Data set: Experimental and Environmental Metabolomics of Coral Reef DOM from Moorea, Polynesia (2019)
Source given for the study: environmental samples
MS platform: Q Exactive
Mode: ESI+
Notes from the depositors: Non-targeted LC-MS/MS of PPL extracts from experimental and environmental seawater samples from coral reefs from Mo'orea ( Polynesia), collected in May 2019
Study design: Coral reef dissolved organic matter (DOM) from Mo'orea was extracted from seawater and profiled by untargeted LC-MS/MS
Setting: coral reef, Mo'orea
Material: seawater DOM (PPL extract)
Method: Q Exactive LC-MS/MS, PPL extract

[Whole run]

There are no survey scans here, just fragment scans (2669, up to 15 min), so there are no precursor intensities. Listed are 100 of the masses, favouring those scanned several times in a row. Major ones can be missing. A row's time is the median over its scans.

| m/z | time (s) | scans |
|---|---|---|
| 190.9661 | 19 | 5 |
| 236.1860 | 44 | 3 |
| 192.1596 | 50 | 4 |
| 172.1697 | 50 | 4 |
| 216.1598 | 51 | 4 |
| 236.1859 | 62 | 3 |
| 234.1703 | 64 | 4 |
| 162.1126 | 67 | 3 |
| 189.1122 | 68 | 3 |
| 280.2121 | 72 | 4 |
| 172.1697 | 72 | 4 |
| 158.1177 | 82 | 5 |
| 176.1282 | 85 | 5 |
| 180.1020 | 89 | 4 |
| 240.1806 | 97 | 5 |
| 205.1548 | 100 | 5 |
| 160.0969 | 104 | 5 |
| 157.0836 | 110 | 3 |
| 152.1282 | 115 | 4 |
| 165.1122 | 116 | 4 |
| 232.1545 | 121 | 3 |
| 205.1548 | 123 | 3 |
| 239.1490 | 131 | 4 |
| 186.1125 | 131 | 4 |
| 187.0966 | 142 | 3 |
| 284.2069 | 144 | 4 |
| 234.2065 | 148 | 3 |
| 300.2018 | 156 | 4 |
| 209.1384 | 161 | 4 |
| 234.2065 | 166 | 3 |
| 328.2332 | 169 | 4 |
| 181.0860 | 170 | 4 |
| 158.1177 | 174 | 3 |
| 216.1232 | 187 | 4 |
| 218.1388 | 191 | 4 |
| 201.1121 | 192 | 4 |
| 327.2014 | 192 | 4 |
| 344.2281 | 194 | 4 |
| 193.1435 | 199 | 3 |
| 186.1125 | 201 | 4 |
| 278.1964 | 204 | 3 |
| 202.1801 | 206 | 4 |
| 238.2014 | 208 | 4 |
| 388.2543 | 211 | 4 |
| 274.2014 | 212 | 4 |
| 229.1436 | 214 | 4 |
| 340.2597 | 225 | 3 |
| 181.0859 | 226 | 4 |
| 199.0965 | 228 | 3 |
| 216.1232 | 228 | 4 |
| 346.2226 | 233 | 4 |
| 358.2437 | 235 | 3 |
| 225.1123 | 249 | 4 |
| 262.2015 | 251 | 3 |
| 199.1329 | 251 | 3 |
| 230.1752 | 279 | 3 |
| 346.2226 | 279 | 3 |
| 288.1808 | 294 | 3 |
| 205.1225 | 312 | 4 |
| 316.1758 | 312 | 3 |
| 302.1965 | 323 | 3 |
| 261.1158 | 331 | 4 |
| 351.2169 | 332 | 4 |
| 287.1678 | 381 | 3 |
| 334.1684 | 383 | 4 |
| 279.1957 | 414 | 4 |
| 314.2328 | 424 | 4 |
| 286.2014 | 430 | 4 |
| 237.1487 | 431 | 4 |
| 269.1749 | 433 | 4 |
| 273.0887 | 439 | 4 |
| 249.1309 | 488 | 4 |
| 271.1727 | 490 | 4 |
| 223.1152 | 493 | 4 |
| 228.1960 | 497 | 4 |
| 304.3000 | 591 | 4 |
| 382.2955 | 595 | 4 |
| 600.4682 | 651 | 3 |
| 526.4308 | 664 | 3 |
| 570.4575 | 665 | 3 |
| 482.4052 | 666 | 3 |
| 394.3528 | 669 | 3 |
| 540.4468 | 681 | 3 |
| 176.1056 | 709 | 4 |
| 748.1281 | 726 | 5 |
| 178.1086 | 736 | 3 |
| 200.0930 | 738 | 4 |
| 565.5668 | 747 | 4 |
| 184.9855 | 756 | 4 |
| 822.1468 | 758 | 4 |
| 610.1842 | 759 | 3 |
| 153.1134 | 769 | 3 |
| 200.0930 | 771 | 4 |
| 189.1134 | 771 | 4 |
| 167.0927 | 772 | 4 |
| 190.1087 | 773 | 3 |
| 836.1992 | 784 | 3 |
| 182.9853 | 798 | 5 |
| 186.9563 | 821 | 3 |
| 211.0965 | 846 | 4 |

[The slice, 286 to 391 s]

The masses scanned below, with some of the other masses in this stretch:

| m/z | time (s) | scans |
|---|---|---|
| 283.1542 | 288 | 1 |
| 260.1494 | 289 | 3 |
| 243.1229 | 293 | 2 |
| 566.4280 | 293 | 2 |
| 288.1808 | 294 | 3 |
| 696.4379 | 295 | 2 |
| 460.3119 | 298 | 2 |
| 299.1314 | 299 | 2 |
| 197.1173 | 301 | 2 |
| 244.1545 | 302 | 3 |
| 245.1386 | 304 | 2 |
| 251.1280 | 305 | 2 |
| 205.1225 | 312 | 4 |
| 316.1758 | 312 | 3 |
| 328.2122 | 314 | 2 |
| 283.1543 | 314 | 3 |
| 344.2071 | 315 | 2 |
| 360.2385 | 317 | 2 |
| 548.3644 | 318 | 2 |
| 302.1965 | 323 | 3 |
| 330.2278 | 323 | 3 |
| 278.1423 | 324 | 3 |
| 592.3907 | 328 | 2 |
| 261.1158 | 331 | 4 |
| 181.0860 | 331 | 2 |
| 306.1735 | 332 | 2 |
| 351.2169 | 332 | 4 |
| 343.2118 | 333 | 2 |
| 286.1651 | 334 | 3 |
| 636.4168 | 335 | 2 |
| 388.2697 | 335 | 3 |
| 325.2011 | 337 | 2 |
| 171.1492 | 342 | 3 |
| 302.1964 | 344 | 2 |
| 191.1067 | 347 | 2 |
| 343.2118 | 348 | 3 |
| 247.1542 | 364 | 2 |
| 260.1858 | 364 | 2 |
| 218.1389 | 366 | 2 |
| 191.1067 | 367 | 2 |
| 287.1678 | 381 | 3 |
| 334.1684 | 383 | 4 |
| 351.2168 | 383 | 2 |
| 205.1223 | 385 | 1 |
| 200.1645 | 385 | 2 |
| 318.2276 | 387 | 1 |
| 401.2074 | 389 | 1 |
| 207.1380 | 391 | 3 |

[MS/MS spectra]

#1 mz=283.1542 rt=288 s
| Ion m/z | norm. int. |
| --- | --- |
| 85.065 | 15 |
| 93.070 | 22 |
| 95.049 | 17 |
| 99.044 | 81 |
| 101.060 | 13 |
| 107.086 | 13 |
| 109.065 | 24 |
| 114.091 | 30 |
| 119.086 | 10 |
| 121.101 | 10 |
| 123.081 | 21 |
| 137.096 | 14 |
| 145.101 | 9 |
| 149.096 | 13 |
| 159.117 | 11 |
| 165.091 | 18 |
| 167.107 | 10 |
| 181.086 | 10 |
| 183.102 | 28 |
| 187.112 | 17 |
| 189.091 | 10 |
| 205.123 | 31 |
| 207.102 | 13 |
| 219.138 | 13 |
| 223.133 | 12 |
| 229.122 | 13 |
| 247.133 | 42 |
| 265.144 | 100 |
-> C15H23O5+; most likely C15H22O5 as [M+H]+. No structure assigned. (p = 0.80).
Fragment ions:
85.065 = C5H9O+
93.070 = C7H9+
95.049 = C6H7O+
99.044 = C5H7O2+
101.060 = C5H9O2+
107.086 = C8H11+
109.065 = C7H9O+
119.086 = C9H11+
137.096 = C9H13O+
145.101 = C11H13+
149.096 = C10H13O+
159.117 = C12H15+
165.091 = C10H13O2+
167.107 = C10H15O2+
181.086 = C10H13O3+
183.102 = C10H15O3+
187.112 = C13H15O+
189.091 = C12H13O2+
205.123 = C13H17O2+ loss of C2H6O3
207.102 = C12H15O3+ loss of C3H8O2
219.138 = C14H19O2+ loss of CH2O2 + H2O
223.133 = C13H19O3+ loss of C2H4O2
229.122 = C15H17O2+ loss of 3 H2O
247.133 = C15H19O3+ loss of 2 H2O
265.144 = C15H21O4+ loss of H2O
Structure candidates for C15H22O5 [M+H]+, most likely first:
artemisinin, CC1CCC2C(C)C(=O)OC3OC4(C)CCC1C32OO4, p=0.18
CC1COC2OC3(C)CCC4C(C)C(=O)CC1C24OO3, p=0.07
CCC1C(=O)OC2OC3(C)CCC4CCCC1C42OO3, p=0.05
CC1CCC2CC(=O)OC3(C)OC4(C)CCC1C23OO4, p=0.04
CC12CC3OC4CCC(=O)OC4CC3OC1CCCO2, p=0.04
other, p=0.62

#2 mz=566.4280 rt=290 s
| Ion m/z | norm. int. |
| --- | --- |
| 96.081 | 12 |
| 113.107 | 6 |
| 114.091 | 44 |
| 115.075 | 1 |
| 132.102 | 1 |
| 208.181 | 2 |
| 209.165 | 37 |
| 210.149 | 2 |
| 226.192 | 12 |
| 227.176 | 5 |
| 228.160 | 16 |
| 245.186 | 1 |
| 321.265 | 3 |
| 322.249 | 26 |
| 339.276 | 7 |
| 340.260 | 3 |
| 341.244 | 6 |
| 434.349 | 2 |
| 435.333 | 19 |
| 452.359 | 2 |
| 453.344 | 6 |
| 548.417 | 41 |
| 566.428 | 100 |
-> Best ion formula, uncertain: C30H56N5O5+. (p = 0.87).
Fragment ions:
96.081 = C6H10N+
113.107 = C6H13N2+
114.091 = C6H12NO+
208.181 = C12H22N3+
209.165 = C12H21N2O+
226.192 = C12H24N3O+
227.176 = C12H23N2O2+
228.160 = C12H22NO3+
321.265 = C18H33N4O+
322.249 = C18H32N3O2+
339.276 = C18H35N4O2+
340.260 = C18H34N3O3+
341.244 = C18H33N2O4+
434.349 = C24H44N5O2+
435.333 = C24H43N4O3+
452.359 = C24H46N5O3+
453.344 = C24H45N4O4+
548.417 = C30H54N5O4+ loss of H2O
566.428 = C30H56N5O5+ (precursor)

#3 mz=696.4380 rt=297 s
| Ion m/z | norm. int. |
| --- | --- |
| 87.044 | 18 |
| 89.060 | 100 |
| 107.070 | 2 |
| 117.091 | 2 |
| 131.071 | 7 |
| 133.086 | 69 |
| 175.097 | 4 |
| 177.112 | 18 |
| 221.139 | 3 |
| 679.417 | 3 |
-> [M+NH4]+ of C30H62O16, probably HO-PEG15-OH, OCCOCCOCCOCCOCCOCCOCCOCCOCCOCCOCCOCCOCCOCCOCCO. (p = 0.89). Class: Organooxygen compounds.
Fragment ions:
87.044 = C4H7O2+
89.060 = C4H9O2+ from *CCOCCO
131.071 = C6H11O3+
177.112 = C8H17O4+ from *CCOCCOCCOCCO
Structure candidates for C30H62O16 [M+NH4]+, most likely first:
HO-PEG15-OH, OCCOCCOCCOCCOCCOCCOCCOCCOCCOCCOCCOCCOCCOCCOCCO, p=0.89
other, p=0.11

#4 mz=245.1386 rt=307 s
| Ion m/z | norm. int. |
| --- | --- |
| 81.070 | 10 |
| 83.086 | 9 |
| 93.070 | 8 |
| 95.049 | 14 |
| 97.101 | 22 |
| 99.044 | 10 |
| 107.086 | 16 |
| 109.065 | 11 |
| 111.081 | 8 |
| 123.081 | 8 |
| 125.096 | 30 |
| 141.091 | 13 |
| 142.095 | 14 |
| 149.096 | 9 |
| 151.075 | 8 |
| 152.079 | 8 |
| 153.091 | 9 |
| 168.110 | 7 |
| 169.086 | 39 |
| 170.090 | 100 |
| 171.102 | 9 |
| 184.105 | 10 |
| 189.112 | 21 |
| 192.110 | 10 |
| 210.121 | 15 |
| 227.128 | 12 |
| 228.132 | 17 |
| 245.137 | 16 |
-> Composition C12H21O5+; not identified further. Another ion of the same compound would help confirm this. (p = 0.98).
Fragment ions:
81.070 = C6H9+
83.086 = C6H11+
93.070 = C7H9+
95.049 = C6H7O+
97.101 = C7H13+
99.044 = C5H7O2+
107.086 = C8H11+
109.065 = C7H9O+
111.081 = C7H11O+
125.096 = C8H13O+
141.091 = C8H13O2+
149.096 = C10H13O+
151.075 = C9H11O2+
153.091 = C9H13O2+ loss of C3H8O3
169.086 = C9H13O3+ loss of C3H8O2
171.102 = C9H15O3+ loss of C3H6O2
189.112 = C9H17O4+ loss of C3H4O
227.128 = C12H19O4+ loss of H2O
245.137 = C12H21O5+ (precursor)

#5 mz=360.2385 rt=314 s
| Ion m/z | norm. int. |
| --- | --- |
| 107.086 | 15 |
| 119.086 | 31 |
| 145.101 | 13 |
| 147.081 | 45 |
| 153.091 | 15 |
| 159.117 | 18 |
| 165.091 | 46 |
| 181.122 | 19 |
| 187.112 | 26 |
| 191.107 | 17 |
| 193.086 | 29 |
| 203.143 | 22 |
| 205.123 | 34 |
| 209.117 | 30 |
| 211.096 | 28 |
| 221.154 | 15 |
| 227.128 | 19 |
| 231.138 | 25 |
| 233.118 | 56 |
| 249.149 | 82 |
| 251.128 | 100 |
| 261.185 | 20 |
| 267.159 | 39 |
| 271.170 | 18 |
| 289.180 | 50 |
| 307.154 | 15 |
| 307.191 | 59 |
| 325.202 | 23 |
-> C18H34NO6+; most likely C18H30O6 as [M+NH4]+. No structure assigned. (p = 0.90).
Fragment ions:
107.086 = C8H11+
119.086 = C9H11+
145.101 = C11H13+
147.081 = C10H11O+
153.091 = C9H13O2+
159.117 = C12H15+
165.091 = C10H13O2+
181.122 = C11H17O2+
187.112 = C13H15O+
191.107 = C12H15O2+
193.086 = C11H13O3+
227.128 = C12H19O4+
231.138 = C15H19O2+
249.149 = C15H21O3+
261.185 = C17H25O2+
267.159 = C15H23O4+
271.170 = C18H23O2+
289.180 = C18H25O3+
307.191 = C18H27O4+ loss of 2 H2O + NH3
325.202 = C18H29O5+ loss of H2O + NH3

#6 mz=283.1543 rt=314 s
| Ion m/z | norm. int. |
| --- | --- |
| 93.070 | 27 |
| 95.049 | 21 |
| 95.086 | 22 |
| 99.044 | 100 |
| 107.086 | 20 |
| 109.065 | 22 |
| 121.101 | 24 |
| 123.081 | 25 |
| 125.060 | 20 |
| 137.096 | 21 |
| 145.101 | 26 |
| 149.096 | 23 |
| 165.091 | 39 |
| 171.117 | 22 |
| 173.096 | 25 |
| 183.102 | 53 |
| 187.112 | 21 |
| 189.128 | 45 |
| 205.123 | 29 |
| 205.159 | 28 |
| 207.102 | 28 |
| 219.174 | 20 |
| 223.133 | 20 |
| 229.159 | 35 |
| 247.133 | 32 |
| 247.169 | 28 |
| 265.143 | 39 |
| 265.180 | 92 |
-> C15H23O5+; most likely C15H22O5 as [M+H]+. No structure assigned. (p = 0.71).
Fragment ions:
93.070 = C7H9+
95.049 = C6H7O+
95.086 = C7H11+
99.044 = C5H7O2+
107.086 = C8H11+
109.065 = C7H9O+
125.060 = C7H9O2+
137.096 = C9H13O+
145.101 = C11H13+
149.096 = C10H13O+
165.091 = C10H13O2+
171.117 = C13H15+
173.096 = C12H13O+
183.102 = C10H15O3+
187.112 = C13H15O+
189.128 = C13H17O+ loss of C2H6O4
205.123 = C13H17O2+ loss of C2H6O3
205.159 = C14H21O+ loss of CH2O4
207.102 = C12H15O3+ loss of C3H8O2
223.133 = C13H19O3+ loss of C2H4O2
247.133 = C15H19O3+ loss of 2 H2O
265.143 = C15H21O4+ loss of H2O

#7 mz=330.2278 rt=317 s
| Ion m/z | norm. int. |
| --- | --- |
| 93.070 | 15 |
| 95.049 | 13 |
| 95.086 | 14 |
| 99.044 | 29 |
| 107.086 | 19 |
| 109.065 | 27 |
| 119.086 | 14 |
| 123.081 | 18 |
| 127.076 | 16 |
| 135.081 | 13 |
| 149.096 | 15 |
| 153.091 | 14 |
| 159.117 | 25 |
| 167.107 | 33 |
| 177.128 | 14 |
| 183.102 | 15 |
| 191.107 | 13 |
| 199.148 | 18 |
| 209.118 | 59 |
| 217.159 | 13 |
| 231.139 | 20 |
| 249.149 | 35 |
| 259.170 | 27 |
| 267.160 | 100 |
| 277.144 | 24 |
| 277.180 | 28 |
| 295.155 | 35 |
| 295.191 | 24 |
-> C17H32NO5+; most likely C17H28O5 as [M+NH4]+. No structure assigned. (p = 0.75).
Fragment ions:
93.070 = C7H9+
95.049 = C6H7O+
95.086 = C7H11+
99.044 = C5H7O2+
107.086 = C8H11+
109.065 = C7H9O+
119.086 = C9H11+
127.076 = C7H11O2+
135.081 = C9H11O+
149.096 = C10H13O+
153.091 = C9H13O2+
159.117 = C12H15+
167.107 = C10H15O2+
177.128 = C12H17O+
183.102 = C10H15O3+
199.148 = C15H19+
217.159 = C15H21O+
231.139 = C15H19O2+
249.149 = C15H21O3+
259.170 = C17H23O2+
267.160 = C15H23O4+
277.180 = C17H25O3+ loss of 2 H2O + NH3
295.191 = C17H27O4+ loss of H2O + NH3
Structure candidates for C17H28O5 [M+NH4]+, most likely first:
Arteether, CCOC1OC2OC3(C)CCC4C(C)CCC(C1C)C24OO3, p=0.19
CCOC1OC(OC(C)=O)C23OCCC2C(C)CCC3C1C, p=0.04
other, p=0.77

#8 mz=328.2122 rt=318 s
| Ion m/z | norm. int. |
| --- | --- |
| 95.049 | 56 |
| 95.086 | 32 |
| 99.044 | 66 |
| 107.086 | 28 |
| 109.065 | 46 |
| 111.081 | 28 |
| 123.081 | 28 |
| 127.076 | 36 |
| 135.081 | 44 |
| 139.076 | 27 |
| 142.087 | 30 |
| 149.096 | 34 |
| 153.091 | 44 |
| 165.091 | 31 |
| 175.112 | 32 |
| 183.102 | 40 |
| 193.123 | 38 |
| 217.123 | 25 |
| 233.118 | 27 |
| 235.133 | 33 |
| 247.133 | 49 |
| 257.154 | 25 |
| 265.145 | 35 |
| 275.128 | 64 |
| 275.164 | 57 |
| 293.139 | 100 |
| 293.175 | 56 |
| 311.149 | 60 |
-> Composition C17H30NO5+; not identified further. (p = 0.99).
Fragment ions:
95.049 = C6H7O+
95.086 = C7H11+
99.044 = C5H7O2+
107.086 = C8H11+
109.065 = C7H9O+
111.081 = C7H11O+
127.076 = C7H11O2+
135.081 = C9H11O+
139.076 = C8H11O2+
149.096 = C10H13O+
153.091 = C9H13O2+
165.091 = C10H13O2+
175.112 = C12H15O+
183.102 = C10H15O3+
193.123 = C12H17O2+
217.123 = C14H17O2+
233.118 = C14H17O3+
235.133 = C14H19O3+
247.133 = C15H19O3+
257.154 = C17H21O2+
265.145 = C15H21O4+
275.164 = C17H23O3+ loss of 2 H2O + NH3
293.175 = C17H25O4+ loss of H2O + NH3

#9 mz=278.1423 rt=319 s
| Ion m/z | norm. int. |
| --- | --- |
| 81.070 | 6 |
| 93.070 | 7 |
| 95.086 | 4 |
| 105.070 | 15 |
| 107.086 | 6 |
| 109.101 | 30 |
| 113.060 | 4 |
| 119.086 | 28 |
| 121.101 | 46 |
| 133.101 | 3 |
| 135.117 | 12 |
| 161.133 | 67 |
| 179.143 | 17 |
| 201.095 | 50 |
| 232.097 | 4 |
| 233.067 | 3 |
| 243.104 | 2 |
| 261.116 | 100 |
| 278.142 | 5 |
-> C12H24NO4S+; most likely C12H20O4S as [M+NH4]+. No structure assigned. (p = 0.87).
Fragment ions:
81.070 = C6H9+
93.070 = C7H9+
95.086 = C7H11+
105.070 = C8H9+
107.086 = C8H11+
109.101 = C8H13+
119.086 = C9H11+
135.117 = C10H15+
179.143 = C12H19O+
201.095 = C10H17O2S+ loss of C2H7NO2
261.116 = C12H21O4S+ loss of NH3
278.142 = C12H24NO4S+ (precursor)

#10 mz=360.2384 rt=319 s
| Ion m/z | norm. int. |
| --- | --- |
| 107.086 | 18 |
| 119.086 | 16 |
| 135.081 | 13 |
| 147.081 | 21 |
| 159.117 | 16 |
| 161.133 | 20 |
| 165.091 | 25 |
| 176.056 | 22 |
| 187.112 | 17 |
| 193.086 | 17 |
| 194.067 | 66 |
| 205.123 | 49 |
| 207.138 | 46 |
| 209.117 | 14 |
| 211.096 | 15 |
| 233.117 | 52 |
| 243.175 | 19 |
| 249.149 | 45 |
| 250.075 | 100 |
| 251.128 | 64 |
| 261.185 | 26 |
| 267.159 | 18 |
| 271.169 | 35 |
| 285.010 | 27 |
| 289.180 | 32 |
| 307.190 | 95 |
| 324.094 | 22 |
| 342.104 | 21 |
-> Likely calcium adduct ion: CaC13H37N4O3Na+. (p = 0.63)

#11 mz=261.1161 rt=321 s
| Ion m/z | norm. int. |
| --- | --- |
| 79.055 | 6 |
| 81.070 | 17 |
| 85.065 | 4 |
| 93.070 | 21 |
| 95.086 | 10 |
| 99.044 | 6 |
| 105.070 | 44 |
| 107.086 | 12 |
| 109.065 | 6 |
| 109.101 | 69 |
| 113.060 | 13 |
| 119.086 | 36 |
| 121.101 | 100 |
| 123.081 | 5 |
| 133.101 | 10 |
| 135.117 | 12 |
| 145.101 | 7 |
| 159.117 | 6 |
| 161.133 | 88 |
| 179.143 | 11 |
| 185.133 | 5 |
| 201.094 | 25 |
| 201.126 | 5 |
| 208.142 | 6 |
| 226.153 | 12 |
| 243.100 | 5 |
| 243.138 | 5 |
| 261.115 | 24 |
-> C12H21O4S+; most likely C12H20O4S as [M+H]+. No structure assigned. (p = 0.73).
Fragment ions:
79.055 = C6H7+
81.070 = C6H9+
85.065 = C5H9O+
93.070 = C7H9+
95.086 = C7H11+
99.044 = C5H7O2+
105.070 = C8H9+
107.086 = C8H11+
109.065 = C7H9O+
109.101 = C8H13+
113.060 = C6H9O2+
119.086 = C9H11+
135.117 = C10H15+
145.101 = C11H13+
159.117 = C12H15+
161.133 = C12H17+
179.143 = C12H19O+ loss of H2O3S
201.094 = C10H17O2S+ loss of C2H4O2
261.115 = C12H21O4S+ (precursor)

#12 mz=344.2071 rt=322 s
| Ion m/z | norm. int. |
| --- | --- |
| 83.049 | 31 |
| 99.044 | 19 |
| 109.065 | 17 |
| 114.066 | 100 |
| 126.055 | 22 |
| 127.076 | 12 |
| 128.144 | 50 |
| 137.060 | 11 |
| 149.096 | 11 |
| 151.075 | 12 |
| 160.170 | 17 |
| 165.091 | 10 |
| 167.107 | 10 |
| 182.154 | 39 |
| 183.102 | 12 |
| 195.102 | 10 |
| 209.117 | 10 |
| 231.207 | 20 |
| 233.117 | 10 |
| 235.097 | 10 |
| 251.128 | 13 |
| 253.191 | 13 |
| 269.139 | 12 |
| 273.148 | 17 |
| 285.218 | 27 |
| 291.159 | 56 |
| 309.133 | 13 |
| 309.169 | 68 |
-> Composition C17H30NO6+; not identified further. A better scan would help confirm this. (p = 0.97).
Fragment ions:
83.049 = C5H7O+
99.044 = C5H7O2+
109.065 = C7H9O+
127.076 = C7H11O2+
137.060 = C8H9O2+
149.096 = C10H13O+
151.075 = C9H11O2+
160.170 = C9H22NO+
165.091 = C10H13O2+
167.107 = C10H15O2+
182.154 = C11H20NO+
183.102 = C10H15O3+
195.102 = C11H15O3+
209.117 = C12H17O3+
233.117 = C14H17O3+
251.128 = C14H19O4+
269.139 = C14H21O5+ loss of C3H9NO
273.148 = C17H21O3+
291.159 = C17H23O4+ loss of 2 H2O + NH3
309.169 = C17H25O5+ loss of H2O + NH3

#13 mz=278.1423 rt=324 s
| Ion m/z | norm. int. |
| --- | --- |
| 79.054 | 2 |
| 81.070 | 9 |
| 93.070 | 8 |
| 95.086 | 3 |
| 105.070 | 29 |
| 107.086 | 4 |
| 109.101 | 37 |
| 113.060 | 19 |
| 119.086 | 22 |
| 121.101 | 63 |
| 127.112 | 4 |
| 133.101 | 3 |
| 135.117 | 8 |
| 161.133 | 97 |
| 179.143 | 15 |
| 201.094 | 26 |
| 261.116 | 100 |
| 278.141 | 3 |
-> C12H24NO4S+; most likely C12H20O4S as [M+NH4]+. No structure assigned. (p = 0.87).
Fragment ions:
81.070 = C6H9+
93.070 = C7H9+
105.070 = C8H9+
107.086 = C8H11+
109.101 = C8H13+
113.060 = C6H9O2+
119.086 = C9H11+
127.112 = C8H15O+
135.117 = C10H15+
179.143 = C12H19O+
201.094 = C10H17O2S+ loss of C2H7NO2
261.116 = C12H21O4S+ loss of NH3
278.141 = C12H24NO4S+ (precursor)

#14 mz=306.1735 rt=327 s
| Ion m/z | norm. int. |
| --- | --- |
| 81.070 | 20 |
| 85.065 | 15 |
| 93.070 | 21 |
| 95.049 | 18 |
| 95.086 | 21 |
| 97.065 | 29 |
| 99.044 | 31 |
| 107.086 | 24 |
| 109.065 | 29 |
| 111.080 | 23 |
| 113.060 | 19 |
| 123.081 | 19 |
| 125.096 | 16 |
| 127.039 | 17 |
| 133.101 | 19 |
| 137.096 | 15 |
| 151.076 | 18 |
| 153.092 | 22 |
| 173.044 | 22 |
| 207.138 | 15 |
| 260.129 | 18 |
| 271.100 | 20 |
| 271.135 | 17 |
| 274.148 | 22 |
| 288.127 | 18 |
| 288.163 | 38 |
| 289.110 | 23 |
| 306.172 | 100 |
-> Best ion formula, uncertain: C14H28NO4S+. A better scan would help confirm this. (p = 0.71).
Fragment ions:
81.070 = C6H9+
85.065 = C5H9O+
93.070 = C7H9+
95.049 = C6H7O+
95.086 = C7H11+
97.065 = C6H9O+
99.044 = C5H7O2+
107.086 = C8H11+
109.065 = C7H9O+
111.080 = C7H11O+
113.060 = C6H9O2+
125.096 = C8H13O+
127.039 = C6H7O3+
137.096 = C9H13O+
151.076 = C9H11O2+
153.092 = C9H13O2+
207.138 = C13H19O2+
274.148 = C13H24NO3S+ loss of CH4O
288.163 = C14H26NO3S+ loss of H2O
306.172 = C14H28NO4S+ (precursor)

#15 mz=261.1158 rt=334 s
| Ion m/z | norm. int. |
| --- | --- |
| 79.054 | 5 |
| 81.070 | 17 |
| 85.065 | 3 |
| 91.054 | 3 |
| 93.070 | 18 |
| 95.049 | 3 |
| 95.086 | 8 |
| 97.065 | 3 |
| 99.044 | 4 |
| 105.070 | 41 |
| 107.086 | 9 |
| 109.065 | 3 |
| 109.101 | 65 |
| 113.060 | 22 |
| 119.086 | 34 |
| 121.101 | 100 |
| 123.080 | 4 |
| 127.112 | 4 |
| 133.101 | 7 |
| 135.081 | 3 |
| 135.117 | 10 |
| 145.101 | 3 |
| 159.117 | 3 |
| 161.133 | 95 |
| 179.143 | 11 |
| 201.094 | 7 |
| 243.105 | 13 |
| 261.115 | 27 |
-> Composition C12H21O4S+; not identified further. (p = 0.97).
Fragment ions:
79.054 = C6H7+
81.070 = C6H9+
93.070 = C7H9+
95.086 = C7H11+
99.044 = C5H7O2+
105.070 = C8H9+
107.086 = C8H11+
109.101 = C8H13+
113.060 = C6H9O2+
119.086 = C9H11+
127.112 = C8H15O+
135.117 = C10H15+
161.133 = C12H17+
179.143 = C12H19O+ loss of H2O3S
201.094 = C10H17O2S+ loss of C2H4O2
243.105 = C12H19O3S+ loss of H2O
261.115 = C12H21O4S+ (precursor)

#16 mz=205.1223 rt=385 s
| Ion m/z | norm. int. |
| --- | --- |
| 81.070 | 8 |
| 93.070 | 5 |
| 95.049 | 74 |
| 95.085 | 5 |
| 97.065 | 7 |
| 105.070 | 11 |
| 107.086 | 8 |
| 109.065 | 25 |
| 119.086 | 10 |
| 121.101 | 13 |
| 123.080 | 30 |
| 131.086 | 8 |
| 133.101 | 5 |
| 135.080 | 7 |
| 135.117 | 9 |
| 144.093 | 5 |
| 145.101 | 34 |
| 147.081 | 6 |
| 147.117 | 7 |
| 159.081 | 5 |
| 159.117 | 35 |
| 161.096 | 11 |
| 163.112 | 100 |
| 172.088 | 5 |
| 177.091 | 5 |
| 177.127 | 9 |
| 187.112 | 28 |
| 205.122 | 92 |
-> Composition C13H17O2+; not identified further. (p = 1.00).
Fragment ions:
81.070 = C6H9+
93.070 = C7H9+
95.049 = C6H7O+
95.085 = C7H11+
97.065 = C6H9O+
105.070 = C8H9+
107.086 = C8H11+ loss of C5H6O2
109.065 = C7H9O+ loss of C6H8O
119.086 = C9H11+ loss of C4H6O2
131.086 = C10H11+ loss of C3H6O2
135.080 = C9H11O+ loss of C4H6O
135.117 = C10H15+ loss of C3H2O2
145.101 = C11H13+ loss of C2H4O2
147.081 = C10H11O+ loss of C3H6O
147.117 = C11H15+ loss of C2H2O2
159.081 = C11H11O+ loss of C2H6O
159.117 = C12H15+ loss of CH2O2
161.096 = C11H13O+ loss of C2H4O
163.112 = C11H15O+ loss of C2H2O
177.091 = C11H13O2+ loss of C2H4
177.127 = C12H17O+ loss of CO
187.112 = C13H15O+ loss of H2O
205.122 = C13H17O2+ (precursor)

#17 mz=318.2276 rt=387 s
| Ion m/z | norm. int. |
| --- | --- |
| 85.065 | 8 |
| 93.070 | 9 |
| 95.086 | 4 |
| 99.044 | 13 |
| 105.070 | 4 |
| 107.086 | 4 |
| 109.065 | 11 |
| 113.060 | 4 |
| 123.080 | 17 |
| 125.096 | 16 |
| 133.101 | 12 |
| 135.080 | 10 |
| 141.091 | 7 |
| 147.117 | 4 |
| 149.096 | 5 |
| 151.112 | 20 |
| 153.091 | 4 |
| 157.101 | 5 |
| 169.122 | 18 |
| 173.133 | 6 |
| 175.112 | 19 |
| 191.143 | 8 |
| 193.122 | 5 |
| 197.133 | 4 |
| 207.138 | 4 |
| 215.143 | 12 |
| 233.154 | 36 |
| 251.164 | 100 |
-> C16H32NO5+; most likely C16H28O5 as [M+NH4]+. No structure assigned. (p = 0.91).
Fragment ions:
85.065 = C5H9O+
93.070 = C7H9+
95.086 = C7H11+
99.044 = C5H7O2+
105.070 = C8H9+
107.086 = C8H11+
109.065 = C7H9O+
125.096 = C8H13O+
135.080 = C9H11O+
141.091 = C8H13O2+
149.096 = C10H13O+
151.112 = C10H15O+
153.091 = C9H13O2+
157.101 = C12H13+
169.122 = C10H17O2+
173.133 = C13H17+
191.143 = C13H19O+
215.143 = C15H19O+
233.154 = C15H21O2+
251.164 = C15H23O3+

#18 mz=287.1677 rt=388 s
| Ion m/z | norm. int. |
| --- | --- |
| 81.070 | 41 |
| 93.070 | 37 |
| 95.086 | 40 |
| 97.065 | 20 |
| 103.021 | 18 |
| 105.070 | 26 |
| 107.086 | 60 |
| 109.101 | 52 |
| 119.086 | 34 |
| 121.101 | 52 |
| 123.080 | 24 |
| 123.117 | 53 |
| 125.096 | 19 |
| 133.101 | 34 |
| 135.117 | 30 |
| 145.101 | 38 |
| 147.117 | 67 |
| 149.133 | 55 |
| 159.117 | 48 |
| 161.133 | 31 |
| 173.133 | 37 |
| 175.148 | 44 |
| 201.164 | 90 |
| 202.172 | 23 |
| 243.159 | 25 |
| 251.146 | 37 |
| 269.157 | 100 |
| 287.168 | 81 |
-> Formula only (level 4): ion C15H27O3S+; adduct uncertain.
Fragment ions:
81.070 = C6H9+
93.070 = C7H9+
95.086 = C7H11+
97.065 = C6H9O+
103.021 = C4H7OS+
105.070 = C8H9+
107.086 = C8H11+
109.101 = C8H13+
119.086 = C9H11+
123.117 = C9H15+
125.096 = C8H13O+
135.117 = C10H15+
145.101 = C11H13+
147.117 = C11H15+
149.133 = C11H17+
159.117 = C12H15+
161.133 = C12H17+
173.133 = C13H17+
175.148 = C13H19+
201.164 = C15H21+
202.172 = C15H22+•
251.146 = C15H23OS+ loss of 2 H2O
269.157 = C15H25O2S+ loss of H2O
287.168 = C15H27O3S+ (precursor)

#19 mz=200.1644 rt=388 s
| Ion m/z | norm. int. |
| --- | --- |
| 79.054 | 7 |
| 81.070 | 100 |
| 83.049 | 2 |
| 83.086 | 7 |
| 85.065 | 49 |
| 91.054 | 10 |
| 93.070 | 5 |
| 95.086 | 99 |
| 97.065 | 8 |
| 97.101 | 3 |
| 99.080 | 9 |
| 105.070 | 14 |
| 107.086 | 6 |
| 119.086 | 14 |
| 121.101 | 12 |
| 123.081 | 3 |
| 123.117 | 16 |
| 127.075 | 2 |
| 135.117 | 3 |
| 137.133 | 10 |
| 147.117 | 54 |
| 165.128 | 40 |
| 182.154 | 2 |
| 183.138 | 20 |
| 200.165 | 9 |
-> Composition C11H22NO2+; not identified further. (p = 0.96).
Fragment ions:
79.054 = C6H7+
81.070 = C6H9+
83.086 = C6H11+
85.065 = C5H9O+
91.054 = C7H7+
93.070 = C7H9+
95.086 = C7H11+
97.065 = C6H9O+
99.080 = C6H11O+
105.070 = C8H9+
107.086 = C8H11+
119.086 = C9H11+
123.117 = C9H15+ loss of C2H7NO2
137.133 = C10H17+ loss of CH5NO2
147.117 = C11H15+ loss of 2 H2O + NH3
165.128 = C11H17O+ loss of H2O + NH3
183.138 = C11H19O2+ loss of NH3
200.165 = C11H22NO2+ (precursor)

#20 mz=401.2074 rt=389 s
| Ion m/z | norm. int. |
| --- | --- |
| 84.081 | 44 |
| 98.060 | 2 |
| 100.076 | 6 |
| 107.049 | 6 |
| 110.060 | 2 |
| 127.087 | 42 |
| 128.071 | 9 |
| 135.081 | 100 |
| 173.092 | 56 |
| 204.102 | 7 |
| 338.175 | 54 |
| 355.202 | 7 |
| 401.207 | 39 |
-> C22H29N2O5+; most likely C22H28N2O5 as [M+H]+. No structure assigned. (p = 0.99).
Fragment ions:
84.081 = C5H10N+
100.076 = C5H10NO+
107.049 = C7H7O+
127.087 = C6H11N2O+
128.071 = C6H10NO2+
135.081 = C9H11O+
173.092 = C7H13N2O3+
204.102 = C12H14NO2+
338.175 = C21H24NO3+ loss of CH5NO2
355.202 = C21H27N2O3+ loss of CH2O2
401.207 = C22H29N2O5+ (precursor)
Structure candidates for C22H28N2O5 [M+H]+, most likely first:
CC(C)(c1ccc(O)cc1)c1ccc(OC(=O)NCCCCC(N)C(=O)O)cc1 (in silico), p=0.21
other, p=0.79

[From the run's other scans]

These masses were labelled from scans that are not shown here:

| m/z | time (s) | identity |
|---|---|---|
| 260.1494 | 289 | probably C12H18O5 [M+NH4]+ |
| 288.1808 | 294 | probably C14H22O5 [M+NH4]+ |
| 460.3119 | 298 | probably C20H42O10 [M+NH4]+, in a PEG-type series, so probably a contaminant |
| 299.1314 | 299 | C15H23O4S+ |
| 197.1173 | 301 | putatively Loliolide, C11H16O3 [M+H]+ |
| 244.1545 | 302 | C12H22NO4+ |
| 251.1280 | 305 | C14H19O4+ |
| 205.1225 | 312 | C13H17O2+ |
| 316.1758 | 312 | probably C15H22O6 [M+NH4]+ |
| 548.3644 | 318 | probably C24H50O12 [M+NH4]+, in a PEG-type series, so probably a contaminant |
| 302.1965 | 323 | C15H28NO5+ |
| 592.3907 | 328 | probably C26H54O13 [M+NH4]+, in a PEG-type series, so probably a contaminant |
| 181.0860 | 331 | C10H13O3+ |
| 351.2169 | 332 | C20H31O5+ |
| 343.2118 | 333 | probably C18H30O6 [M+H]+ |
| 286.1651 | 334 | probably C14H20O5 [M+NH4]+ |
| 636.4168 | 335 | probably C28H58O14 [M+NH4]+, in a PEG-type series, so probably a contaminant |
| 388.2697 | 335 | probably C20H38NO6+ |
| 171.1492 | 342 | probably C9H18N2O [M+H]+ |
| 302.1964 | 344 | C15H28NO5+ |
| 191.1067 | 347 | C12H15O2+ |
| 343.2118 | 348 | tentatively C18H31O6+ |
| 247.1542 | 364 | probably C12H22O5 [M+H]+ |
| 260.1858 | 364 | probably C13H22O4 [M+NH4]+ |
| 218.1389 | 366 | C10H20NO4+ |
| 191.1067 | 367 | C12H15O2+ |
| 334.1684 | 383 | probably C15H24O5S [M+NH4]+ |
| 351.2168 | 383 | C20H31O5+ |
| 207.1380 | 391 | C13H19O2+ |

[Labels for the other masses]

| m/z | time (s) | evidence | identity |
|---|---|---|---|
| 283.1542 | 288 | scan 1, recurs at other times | probably C15H22O5 [M+H]+ (perhaps background, or a peak's tail) |
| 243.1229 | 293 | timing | probably [M+H]+ of the molecule that gives 260.1494 (C12H18O5) |
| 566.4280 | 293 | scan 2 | tentatively C30H56N5O5+ |
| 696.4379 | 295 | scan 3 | likely HO-PEG15-OH, C30H62O16 [M+NH4]+, usually a lab contaminant |
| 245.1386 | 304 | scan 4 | probably C12H21O5+ |
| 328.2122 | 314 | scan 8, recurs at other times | C17H30NO5+ (perhaps background, or a peak's tail) |
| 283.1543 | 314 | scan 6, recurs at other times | probably C15H22O5 [M+H]+ (perhaps background, or a peak's tail) |
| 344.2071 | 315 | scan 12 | probably C17H30NO6+ |
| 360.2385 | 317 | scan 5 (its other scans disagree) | probably C18H30O6 [M+NH4]+ |
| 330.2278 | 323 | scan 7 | probably C17H28O5 [M+NH4]+ |
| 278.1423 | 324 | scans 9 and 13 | probably C12H20O4S [M+NH4]+ |
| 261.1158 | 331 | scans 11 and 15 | probably C12H20O4S [M+H]+ |
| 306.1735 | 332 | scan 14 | tentatively C14H28NO4S+ |
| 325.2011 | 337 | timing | probably [M+H-H2O]+ of the molecule that gives 343.2118 (C18H30O6) |
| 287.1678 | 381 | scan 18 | C15H27O3S+ |
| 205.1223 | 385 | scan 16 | C13H17O2+ |
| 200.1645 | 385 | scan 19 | C11H22NO2+ |
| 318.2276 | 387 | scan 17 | probably C16H28O5 [M+NH4]+ |
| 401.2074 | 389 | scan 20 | probably C22H28N2O5 [M+H]+ |

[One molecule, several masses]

- At 289 s, 2 masses probably come from one molecule, C12H18O5: 260.1494 [M+NH4]+ and 243.1229 [M+H]+.
- At 333 s, 2 masses probably come from one molecule, C18H30O6: 343.2118 [M+H]+ and 325.2011 [M+H-H2O]+.